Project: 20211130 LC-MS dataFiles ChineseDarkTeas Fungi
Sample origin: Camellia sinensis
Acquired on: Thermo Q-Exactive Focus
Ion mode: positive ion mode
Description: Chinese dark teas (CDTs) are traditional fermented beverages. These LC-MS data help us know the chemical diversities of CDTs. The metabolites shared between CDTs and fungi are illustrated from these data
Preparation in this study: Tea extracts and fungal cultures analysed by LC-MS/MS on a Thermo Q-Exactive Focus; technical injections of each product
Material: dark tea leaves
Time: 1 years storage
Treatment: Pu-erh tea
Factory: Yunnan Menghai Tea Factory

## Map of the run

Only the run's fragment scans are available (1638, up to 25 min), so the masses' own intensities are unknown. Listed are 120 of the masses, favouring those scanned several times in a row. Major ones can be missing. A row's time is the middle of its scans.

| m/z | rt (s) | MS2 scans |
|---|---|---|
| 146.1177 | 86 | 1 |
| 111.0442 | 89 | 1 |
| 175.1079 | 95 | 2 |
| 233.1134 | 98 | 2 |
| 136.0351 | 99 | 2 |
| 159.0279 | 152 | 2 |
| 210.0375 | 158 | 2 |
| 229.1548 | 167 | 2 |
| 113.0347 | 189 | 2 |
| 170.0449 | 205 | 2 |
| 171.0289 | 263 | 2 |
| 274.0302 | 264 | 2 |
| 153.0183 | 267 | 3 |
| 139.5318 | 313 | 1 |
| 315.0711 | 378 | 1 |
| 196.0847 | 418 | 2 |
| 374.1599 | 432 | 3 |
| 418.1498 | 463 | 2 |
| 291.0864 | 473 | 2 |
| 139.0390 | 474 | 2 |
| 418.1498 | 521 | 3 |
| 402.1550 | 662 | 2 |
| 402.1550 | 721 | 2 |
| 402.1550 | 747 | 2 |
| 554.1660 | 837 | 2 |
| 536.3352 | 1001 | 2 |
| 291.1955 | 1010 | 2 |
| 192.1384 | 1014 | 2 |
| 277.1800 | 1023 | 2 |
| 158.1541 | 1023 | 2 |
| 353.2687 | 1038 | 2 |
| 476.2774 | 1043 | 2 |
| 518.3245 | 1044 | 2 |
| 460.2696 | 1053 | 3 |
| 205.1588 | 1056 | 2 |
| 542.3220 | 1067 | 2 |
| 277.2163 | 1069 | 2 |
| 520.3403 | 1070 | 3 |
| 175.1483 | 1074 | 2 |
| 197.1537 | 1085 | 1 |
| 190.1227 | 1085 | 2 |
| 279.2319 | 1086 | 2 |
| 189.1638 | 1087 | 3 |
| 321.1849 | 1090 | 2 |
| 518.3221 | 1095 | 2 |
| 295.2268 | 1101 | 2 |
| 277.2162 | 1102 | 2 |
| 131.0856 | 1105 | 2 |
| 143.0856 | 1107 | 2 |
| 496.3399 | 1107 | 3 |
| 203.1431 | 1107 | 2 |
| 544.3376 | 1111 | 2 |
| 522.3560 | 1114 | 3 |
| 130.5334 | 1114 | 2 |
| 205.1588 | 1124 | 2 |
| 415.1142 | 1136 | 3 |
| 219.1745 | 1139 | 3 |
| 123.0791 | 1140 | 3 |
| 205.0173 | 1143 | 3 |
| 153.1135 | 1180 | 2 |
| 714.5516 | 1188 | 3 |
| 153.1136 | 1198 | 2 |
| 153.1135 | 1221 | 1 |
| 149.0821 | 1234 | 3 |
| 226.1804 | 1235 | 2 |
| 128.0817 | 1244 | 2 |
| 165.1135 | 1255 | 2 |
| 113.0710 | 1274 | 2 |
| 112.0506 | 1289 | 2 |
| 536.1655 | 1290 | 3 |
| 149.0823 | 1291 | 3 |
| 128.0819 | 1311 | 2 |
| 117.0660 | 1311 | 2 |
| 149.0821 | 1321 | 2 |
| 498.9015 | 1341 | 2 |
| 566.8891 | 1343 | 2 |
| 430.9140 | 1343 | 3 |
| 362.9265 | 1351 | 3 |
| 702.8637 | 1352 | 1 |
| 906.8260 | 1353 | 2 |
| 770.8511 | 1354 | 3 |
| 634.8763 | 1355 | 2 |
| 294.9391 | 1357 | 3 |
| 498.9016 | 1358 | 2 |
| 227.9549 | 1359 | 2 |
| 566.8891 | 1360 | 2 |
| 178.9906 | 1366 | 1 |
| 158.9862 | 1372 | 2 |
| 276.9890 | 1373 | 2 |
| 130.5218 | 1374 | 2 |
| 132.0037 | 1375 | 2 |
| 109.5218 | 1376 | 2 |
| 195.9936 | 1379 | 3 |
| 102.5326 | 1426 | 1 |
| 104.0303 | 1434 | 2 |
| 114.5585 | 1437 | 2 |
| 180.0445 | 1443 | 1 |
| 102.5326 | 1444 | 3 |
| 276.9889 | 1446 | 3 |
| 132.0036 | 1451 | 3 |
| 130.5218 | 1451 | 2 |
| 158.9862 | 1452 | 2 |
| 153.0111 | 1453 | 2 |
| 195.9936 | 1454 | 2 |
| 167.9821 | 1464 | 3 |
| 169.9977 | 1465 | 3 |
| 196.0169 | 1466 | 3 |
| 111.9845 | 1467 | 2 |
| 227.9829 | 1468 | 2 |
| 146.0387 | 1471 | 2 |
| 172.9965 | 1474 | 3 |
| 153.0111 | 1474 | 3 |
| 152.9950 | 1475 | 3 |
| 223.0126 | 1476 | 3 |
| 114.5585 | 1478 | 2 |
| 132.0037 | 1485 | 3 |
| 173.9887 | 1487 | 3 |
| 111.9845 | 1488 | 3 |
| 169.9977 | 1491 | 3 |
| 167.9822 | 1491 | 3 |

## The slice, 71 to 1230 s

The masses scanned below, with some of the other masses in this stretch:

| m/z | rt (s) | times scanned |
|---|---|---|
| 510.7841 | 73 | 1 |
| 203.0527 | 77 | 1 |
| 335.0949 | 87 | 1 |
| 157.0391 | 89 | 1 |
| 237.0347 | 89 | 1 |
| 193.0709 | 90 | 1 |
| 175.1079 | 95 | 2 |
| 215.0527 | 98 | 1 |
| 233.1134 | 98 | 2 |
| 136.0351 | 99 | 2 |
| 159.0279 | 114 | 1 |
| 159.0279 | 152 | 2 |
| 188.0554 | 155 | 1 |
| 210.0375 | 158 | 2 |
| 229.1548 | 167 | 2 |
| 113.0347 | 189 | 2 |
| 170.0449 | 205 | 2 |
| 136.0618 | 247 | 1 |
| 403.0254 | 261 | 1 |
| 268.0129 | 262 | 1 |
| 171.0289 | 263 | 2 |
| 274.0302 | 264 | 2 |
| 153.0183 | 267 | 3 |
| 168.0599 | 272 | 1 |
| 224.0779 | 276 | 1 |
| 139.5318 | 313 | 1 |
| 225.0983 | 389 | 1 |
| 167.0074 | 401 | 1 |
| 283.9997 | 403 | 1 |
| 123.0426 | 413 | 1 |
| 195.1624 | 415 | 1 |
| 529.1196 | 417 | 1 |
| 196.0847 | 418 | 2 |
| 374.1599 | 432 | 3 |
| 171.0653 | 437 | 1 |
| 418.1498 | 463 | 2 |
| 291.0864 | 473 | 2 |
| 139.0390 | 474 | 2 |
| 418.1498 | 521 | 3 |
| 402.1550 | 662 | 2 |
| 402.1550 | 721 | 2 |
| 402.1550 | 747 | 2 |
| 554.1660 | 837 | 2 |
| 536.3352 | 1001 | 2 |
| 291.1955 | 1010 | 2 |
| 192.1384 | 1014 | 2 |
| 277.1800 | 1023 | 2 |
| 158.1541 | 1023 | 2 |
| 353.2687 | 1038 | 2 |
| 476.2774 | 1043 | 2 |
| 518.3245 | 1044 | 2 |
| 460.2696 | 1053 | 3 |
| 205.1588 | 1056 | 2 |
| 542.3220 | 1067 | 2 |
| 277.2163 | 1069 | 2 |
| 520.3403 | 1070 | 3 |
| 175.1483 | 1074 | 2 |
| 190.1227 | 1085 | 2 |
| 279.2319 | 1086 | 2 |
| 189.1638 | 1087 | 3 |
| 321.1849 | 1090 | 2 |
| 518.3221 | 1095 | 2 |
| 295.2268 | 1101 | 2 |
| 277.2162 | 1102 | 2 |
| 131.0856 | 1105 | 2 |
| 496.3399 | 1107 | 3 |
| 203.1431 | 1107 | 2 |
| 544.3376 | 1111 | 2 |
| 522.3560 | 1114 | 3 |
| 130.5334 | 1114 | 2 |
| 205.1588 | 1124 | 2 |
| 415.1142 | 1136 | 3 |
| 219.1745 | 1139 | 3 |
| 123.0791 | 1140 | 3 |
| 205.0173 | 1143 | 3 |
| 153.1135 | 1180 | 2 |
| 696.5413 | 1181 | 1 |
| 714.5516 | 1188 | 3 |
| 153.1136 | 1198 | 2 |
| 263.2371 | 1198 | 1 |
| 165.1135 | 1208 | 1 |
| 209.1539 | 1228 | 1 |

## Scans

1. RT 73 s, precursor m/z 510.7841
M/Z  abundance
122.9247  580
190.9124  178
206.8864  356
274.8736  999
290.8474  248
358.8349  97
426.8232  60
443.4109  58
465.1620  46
Reads as inorganic or metal-containing ion.

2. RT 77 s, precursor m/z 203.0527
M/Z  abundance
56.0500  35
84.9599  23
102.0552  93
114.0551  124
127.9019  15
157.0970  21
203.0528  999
Ion formula probably C6H12NaO6+. A better scan would help confirm this.

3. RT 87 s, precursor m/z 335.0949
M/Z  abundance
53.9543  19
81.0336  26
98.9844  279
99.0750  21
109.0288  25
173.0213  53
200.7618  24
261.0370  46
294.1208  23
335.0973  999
Likely formula C11H20O10 ([M+Na]+, ion C11H20NaO10+). This ion alone may not settle the call.
Fragment ions:
81.0336 C5H5O+
109.0288 C6H5O2+
335.0973 C11H20NaO10+ precursor

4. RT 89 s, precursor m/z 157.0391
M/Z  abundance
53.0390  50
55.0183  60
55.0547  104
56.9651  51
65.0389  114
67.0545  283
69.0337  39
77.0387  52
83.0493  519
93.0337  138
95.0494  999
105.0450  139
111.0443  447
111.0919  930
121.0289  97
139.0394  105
Fragments with one fitting formula: 111.0443 C6H7O2+, 105.0450 C6H5N2+, 93.0337 C6H5O+, 83.0493 C5H7O+, 77.0387 C6H5+, 65.0389 C5H5+, 55.0183 C3H3O+, 53.0390 C4H5+.

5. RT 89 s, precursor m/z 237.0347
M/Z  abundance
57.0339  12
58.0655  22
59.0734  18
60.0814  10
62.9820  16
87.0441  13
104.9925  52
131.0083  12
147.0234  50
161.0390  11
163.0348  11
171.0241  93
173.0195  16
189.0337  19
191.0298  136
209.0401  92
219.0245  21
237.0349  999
Precursor loses H2O to 219.0245, CO to 209.0401, CH2O2 to 191.0298, C5H8O4 to 104.9925. Fragments with one fitting formula: 57.0339 C3H5O+.

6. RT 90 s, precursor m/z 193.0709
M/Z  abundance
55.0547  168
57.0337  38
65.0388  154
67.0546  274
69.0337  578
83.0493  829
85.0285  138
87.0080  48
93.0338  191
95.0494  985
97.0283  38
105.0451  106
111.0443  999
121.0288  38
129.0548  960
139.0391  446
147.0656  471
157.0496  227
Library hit: Quinic acid; C7H12O6; [M+H]+; O=C(O)C1(O)CC(O)C(O)C(O)C1. Belongs to Organooxygen compounds.
Fragment ions:
55.0547 C4H7+
65.0388 C5H5+
67.0546 C5H7+
69.0337 C4H5O+
83.0493 C5H7O+
85.0285 C4H5O2+
87.0080 C3H3O3+
93.0338 C6H5O+
95.0494 C6H7O+
97.0283 C5H5O2+
111.0443 C6H7O2+
121.0288 C7H5O2+
129.0548 C6H9O3+ (loss of CH2O2 + H2O)
139.0391 C7H7O3+ (loss of 3 H2O)
147.0656 C6H11O4+ (loss of CH2O2)
157.0496 C7H9O4+ (loss of 2 H2O)

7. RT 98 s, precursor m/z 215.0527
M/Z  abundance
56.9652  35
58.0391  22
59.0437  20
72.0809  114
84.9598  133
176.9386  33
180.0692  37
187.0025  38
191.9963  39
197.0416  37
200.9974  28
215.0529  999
Ion formula probably C7H12NaO6+. This ion alone may not settle the call.

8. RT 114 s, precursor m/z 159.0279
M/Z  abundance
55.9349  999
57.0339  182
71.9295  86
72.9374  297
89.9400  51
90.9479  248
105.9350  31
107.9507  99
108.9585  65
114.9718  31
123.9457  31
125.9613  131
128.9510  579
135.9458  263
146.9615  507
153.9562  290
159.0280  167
Reads as inorganic or metal-containing ion.

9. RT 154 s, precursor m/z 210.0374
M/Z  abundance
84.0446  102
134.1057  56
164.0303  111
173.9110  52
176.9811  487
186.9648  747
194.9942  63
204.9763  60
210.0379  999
Reads as inorganic or metal-containing ion. A better scan would help confirm this.

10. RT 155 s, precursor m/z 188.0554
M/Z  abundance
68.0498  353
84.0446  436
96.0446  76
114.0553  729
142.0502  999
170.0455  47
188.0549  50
[M+H]+ of C7H9NO5; best candidate, uncertain: 1-(carboxymethyl)-5-oxopyrrolidine-2-carboxylic acid, O=C(O)CN1C(=O)CCC1C(=O)O. Likely class: Carboxylic acids and derivatives.
Fragment ions:
68.0498 C4H6N+
84.0446 C4H6NO+
96.0446 C5H6NO+ (loss of C2H4O4)
114.0553 C5H8NO2+ (loss of C2H2O3)
142.0502 C6H8NO3+ (loss of CH2O2)
170.0455 C7H8NO4+ (loss of H2O)
188.0549 C7H10NO5+ precursor
Candidates for C7H9NO5 [M+H]+, with the chance of each:
1-(carboxymethyl)-5-oxopyrrolidine-2-carboxylic acid, O=C(O)CN1C(=O)CCC1C(=O)O, p=51%
O=C(O)C(=O)C1CNC(C(=O)O)C1 (in silico), p=4%
none of these, p=45%

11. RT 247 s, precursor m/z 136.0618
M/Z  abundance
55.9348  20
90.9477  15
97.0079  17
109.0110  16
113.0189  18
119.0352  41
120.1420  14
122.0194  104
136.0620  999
The ion is C5H6N5+.

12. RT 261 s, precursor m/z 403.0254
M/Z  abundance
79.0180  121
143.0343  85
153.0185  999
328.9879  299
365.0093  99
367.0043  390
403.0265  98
Precursor loses 2 H2O to 367.0043. Fragments with one fitting formula: 143.0343 C6H7O4+, 79.0180 C5H3O+.

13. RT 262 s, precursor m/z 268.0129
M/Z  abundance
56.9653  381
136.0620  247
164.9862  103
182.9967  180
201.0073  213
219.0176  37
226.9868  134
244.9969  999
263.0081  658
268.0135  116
Reads as metal adduct ion.

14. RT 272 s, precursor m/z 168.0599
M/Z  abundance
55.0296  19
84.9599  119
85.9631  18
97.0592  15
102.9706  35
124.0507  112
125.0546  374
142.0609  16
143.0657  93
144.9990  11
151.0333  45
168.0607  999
The ion is C6H7N4O2+. The selected precursor is its M+1 isotope peak.

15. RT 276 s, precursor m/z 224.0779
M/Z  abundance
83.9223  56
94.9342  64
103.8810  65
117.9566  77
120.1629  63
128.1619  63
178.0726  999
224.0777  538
Likely formula C8H9N5O3 ([M+H]+, ion C8H10N5O3+). A better scan would help confirm this.
Fragment ions:
178.0726 C7H8N5O+ (loss of CH2O2)
224.0777 C8H10N5O3+ precursor
Candidates for C8H9N5O3 [M+H]+, with the chance of each:
2-[(6-oxo-1,7-dihydropurin-2-yl)amino]propanoic acid, CC(Nc1nc2nc[nH]c2c(=O)[nH]1)C(=O)O, p=15%
3-(6-aminopurin-9-yl)-2-hydroxypropanoic acid, Nc1ncnc2c1ncn2CC(O)C(=O)O, p=4%
none of these, p=81%

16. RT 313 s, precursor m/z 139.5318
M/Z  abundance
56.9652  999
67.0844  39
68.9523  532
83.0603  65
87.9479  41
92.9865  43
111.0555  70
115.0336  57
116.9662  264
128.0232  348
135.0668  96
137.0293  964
No annotation.

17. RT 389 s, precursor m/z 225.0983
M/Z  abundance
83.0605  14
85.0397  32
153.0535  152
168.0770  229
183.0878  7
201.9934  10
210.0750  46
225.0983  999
Likely Theacrine, Cn1c(=O)c2c(n(C)c1=O)n(C)c(=O)n2C (C9H12N4O3, [M+H]+). Likely class: Imidazopyrimidines.
Fragment ions:
83.0605 C4H7N2+
85.0397 C3H5N2O+
153.0535 C6H7N3O2+•
168.0770 C7H10N3O2+ (loss of C2H3NO)
210.0750 C8H10N4O3+•
225.0983 C9H13N4O3+ precursor
Candidates for C9H12N4O3 [M+H]+, with the chance of each:
Theacrine, Cn1c(=O)c2c(n(C)c1=O)n(C)c(=O)n2C, p=74%
none of these, p=26%

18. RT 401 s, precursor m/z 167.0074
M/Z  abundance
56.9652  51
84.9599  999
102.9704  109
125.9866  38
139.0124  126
Reads as inorganic or metal-containing ion.

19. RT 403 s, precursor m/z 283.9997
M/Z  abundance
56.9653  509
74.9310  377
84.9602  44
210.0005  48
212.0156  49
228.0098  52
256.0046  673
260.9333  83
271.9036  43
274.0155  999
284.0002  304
Likely calcium adduct ion: CaC10H11NO4Cl+.

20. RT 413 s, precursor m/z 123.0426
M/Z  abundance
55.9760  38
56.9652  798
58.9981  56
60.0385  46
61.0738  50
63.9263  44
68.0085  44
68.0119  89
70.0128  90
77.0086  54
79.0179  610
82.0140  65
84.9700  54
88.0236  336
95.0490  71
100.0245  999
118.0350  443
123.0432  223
Fragments with one fitting formula: 95.0490 C6H7O+, 79.0179 C5H3O+.

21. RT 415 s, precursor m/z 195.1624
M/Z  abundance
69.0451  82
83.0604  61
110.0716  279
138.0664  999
Fragments with one fitting formula: 110.0716 C5H8N3+, 83.0604 C4H7N2+, 69.0451 C3H5N2+. Possible markers: 110.0716 (histidine immonium).

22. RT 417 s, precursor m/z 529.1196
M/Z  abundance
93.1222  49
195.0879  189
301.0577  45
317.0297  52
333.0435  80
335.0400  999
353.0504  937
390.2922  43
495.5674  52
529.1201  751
Candidate ion formulas, none certain: C23H29O10S2+, score 0.62. Top candidate: [M+H]+ of C23H28O10S2. Assuming C23H29O10S2+: fragments: 353.0504 C15H13O10+, 335.0400 C15H11O9+, 333.0435 C16H13O6S+, 301.0577 C13H17O4S2+, 195.0879 C8H19OS2+.

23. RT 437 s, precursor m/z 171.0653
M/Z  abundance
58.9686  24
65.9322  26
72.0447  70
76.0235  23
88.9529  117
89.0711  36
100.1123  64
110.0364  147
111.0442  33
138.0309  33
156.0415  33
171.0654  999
Likely formula C8H10O4 ([M+H]+, ion C8H11O4+).

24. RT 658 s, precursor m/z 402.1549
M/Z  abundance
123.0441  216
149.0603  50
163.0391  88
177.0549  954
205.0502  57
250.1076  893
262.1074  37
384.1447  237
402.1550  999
Formula C21H23NO7, ion [M+H]+. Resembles Puerins I-IV (CCN1C(=O)CCC1c1c(O)cc(O)c2c1OC(c1ccc(O)c(O)c1)C(O)C2) but not peak for peak; possibly an isomer. Belongs to Phenylpropanoids and polyketides > Flavonoids.
Fragment ions:
123.0441 C7H7O2+
163.0391 C9H7O3+
177.0549 C10H9O3+
205.0502 C11H9O4+
250.1076 C13H16NO4+
262.1074 C14H16NO4+
384.1447 C21H22NO6+ (loss of H2O)
402.1550 C21H24NO7+ precursor

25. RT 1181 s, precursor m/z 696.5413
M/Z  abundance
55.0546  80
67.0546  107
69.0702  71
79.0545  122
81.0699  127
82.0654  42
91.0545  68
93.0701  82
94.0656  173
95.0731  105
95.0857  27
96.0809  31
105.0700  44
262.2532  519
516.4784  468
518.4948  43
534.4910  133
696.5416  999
The ion is C40H74NO8+. Likely class: Sphingolipids.
Fragment ions:
55.0546 C4H7+
67.0546 C5H7+
69.0702 C5H9+
79.0545 C6H7+
81.0699 C6H9+
82.0654 C5H8N+
91.0545 C7H7+
93.0701 C7H9+
94.0656 C6H8N+
95.0857 C7H11+
96.0809 C6H10N+
105.0700 C8H9+
262.2532 C18H32N+
516.4784 C34H62NO2+
518.4948 C34H64NO2+
696.5416 C40H74NO8+ precursor

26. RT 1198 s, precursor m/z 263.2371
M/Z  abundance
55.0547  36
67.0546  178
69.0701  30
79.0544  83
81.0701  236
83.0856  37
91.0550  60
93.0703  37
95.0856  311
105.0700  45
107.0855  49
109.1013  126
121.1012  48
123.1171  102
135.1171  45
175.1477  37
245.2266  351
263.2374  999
The ion is C18H31O+. Likely class: Fatty Acyls.
Fragment ions:
55.0547 C4H7+
67.0546 C5H7+
69.0701 C5H9+
79.0544 C6H7+
81.0701 C6H9+
83.0856 C6H11+
91.0550 C7H7+
93.0703 C7H9+
95.0856 C7H11+
105.0700 C8H9+
107.0855 C8H11+
109.1013 C8H13+
121.1012 C9H13+
123.1171 C9H15+
135.1171 C10H15+
175.1477 C13H19+ (loss of C5H12O)
245.2266 C18H29+ (loss of H2O)
263.2374 C18H31O+ precursor

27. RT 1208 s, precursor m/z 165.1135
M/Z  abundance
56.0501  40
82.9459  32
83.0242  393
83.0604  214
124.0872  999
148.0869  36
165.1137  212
The ion is C8H13N4+.
Fragment ions:
56.0501 C3H6N+
83.0604 C4H7N2+ (loss of C4H6N2)
124.0872 C6H10N3+ (loss of C2H3N)
165.1137 C8H13N4+ precursor

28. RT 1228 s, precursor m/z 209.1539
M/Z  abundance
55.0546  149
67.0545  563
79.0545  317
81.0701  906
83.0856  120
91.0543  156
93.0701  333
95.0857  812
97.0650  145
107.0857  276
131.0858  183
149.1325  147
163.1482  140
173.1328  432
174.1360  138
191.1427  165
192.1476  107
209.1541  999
The ion is C13H21O2+.
Fragment ions:
55.0546 C4H7+
67.0545 C5H7+
79.0545 C6H7+
81.0701 C6H9+
83.0856 C6H11+
91.0543 C7H7+
93.0701 C7H9+
95.0857 C7H11+
97.0650 C6H9O+
107.0857 C8H11+
131.0858 C10H11+
149.1325 C11H17+ (loss of C2H4O2)
163.1482 C12H19+ (loss of CH2O2)
173.1328 C13H17+ (loss of 2 H2O)
191.1427 C13H19O+ (loss of H2O)
209.1541 C13H21O2+ precursor

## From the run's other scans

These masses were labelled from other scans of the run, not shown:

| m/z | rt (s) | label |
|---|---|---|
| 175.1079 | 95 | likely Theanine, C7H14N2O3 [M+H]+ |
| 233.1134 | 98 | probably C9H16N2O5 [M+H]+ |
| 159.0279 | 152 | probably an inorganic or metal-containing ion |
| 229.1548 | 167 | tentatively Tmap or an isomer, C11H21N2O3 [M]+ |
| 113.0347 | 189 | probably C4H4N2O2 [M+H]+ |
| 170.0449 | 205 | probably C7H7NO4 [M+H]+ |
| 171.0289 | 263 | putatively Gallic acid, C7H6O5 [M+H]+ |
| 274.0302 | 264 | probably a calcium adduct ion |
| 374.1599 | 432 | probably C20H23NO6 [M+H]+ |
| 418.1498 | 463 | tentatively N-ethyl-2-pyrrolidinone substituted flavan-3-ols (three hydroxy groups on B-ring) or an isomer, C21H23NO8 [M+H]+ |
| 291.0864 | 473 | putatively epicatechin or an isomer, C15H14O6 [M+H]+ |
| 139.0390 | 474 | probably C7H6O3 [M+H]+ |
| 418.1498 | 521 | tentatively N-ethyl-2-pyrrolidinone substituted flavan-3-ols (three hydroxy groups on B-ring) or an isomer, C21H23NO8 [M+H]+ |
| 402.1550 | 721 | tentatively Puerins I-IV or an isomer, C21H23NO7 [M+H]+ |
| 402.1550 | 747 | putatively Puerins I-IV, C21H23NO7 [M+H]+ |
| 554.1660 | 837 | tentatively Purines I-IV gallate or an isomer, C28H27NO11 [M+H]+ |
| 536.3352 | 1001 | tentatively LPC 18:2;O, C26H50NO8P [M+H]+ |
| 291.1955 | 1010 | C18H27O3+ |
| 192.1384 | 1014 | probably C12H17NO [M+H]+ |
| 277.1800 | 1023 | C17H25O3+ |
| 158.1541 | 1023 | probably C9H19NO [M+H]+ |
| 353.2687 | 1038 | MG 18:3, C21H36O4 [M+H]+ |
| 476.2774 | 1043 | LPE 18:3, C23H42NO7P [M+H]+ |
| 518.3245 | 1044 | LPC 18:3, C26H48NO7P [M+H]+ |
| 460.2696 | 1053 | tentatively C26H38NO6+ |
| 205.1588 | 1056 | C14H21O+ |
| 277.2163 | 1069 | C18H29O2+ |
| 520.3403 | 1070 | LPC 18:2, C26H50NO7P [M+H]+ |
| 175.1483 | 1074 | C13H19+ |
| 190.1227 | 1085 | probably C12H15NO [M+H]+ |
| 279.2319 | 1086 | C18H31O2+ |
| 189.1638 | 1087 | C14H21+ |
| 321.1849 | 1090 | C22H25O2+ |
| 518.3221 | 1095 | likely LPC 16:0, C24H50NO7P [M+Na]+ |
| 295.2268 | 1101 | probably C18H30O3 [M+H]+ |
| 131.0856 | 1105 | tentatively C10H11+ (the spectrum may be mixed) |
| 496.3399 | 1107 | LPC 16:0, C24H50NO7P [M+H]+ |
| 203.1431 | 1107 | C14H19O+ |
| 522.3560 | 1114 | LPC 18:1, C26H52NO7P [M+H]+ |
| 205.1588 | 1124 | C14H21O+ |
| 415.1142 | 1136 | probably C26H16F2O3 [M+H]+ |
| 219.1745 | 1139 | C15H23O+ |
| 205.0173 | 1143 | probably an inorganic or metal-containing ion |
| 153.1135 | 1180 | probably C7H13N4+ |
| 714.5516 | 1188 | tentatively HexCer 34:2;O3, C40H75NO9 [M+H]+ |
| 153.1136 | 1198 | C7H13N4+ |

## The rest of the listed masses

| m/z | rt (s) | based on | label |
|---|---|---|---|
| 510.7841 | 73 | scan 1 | probably an inorganic or metal-containing ion |
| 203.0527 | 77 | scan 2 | tentatively C6H12NaO6+ |
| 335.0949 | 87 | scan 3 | probably C11H20O10 [M+Na]+ |
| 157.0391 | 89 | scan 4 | unassigned |
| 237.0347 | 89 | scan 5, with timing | probably [M+2Na-H]+ of the molecule that gives 193.0709 (putatively Quinic acid) |
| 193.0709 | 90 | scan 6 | putatively Quinic acid, C7H12O6 [M+H]+ |
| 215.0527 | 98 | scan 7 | tentatively C7H12NaO6+ |
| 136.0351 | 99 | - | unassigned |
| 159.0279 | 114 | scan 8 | probably an inorganic or metal-containing ion |
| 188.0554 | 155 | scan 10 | tentatively 1-(carboxymethyl)-5-oxopyrrolidine-2-carboxylic acid, C7H9NO5 [M+H]+ |
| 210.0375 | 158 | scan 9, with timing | probably [M+Na]+ of the molecule that gives 188.0554 (C7H9NO5) |
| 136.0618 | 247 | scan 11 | probably C5H6N5+ |
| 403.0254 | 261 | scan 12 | unassigned |
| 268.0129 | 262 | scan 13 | probably a metal adduct ion |
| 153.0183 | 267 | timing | probably [M+H-H2O]+ of the molecule that gives 171.0289 (putatively Gallic acid) |
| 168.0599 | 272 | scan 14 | perhaps an isotope peak of C6H7N4O2+ |
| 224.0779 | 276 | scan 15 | probably C8H9N5O3 [M+H]+ |
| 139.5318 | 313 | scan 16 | unassigned |
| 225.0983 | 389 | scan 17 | likely Theacrine, C9H12N4O3 [M+H]+ |
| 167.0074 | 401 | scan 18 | probably an inorganic or metal-containing ion |
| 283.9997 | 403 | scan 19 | probably a calcium adduct ion |
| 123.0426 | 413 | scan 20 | unassigned |
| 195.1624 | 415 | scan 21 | unassigned |
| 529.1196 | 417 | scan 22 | unassigned |
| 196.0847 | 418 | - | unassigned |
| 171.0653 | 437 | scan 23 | probably C8H10O4 [M+H]+ |
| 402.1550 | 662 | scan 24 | tentatively Puerins I-IV or an isomer, C21H23NO7 [M+H]+ |
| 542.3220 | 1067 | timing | probably [M+Na]+ of the molecule that gives 520.3403 (LPC 18:2) |
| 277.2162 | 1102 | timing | probably [M+H-H2O]+ of the molecule that gives 295.2268 (C18H30O3) |
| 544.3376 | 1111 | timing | probably [M+Na]+ of the molecule that gives 522.3560 (LPC 18:1) |
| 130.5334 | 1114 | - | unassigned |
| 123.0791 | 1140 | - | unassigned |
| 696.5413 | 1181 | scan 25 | C40H74NO8+ |
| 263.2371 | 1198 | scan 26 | C18H31O+ |
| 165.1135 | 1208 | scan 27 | C8H13N4+ |
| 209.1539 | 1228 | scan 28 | C13H21O2+ |

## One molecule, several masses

- At 90 s, 2 masses probably come from one molecule, putatively Quinic acid (C7H12O6): 193.0709 [M+H]+ and 237.0347 [M+2Na-H]+.
- At 155 s, 2 masses probably come from one molecule, tentatively 1-(carboxymethyl)-5-oxopyrrolidine-2-carboxylic acid (C7H9NO5): 188.0554 [M+H]+ and 210.0375 [M+Na]+.
- At 263 s, 2 masses probably come from one molecule, putatively Gallic acid (C7H6O5): 171.0289 [M+H]+ and 153.0183 [M+H-H2O]+.
- At 1070 s, 2 masses probably come from one molecule, LPC 18:2 (C26H50NO7P): 520.3403 [M+H]+ and 542.3220 [M+Na]+.
- At 1101 s, 2 masses probably come from one molecule, C18H30O3: 295.2268 [M+H]+ and 277.2162 [M+H-H2O]+.
- At 1114 s, 2 masses probably come from one molecule, LPC 18:1 (C26H52NO7P): 522.3560 [M+H]+ and 544.3376 [M+Na]+.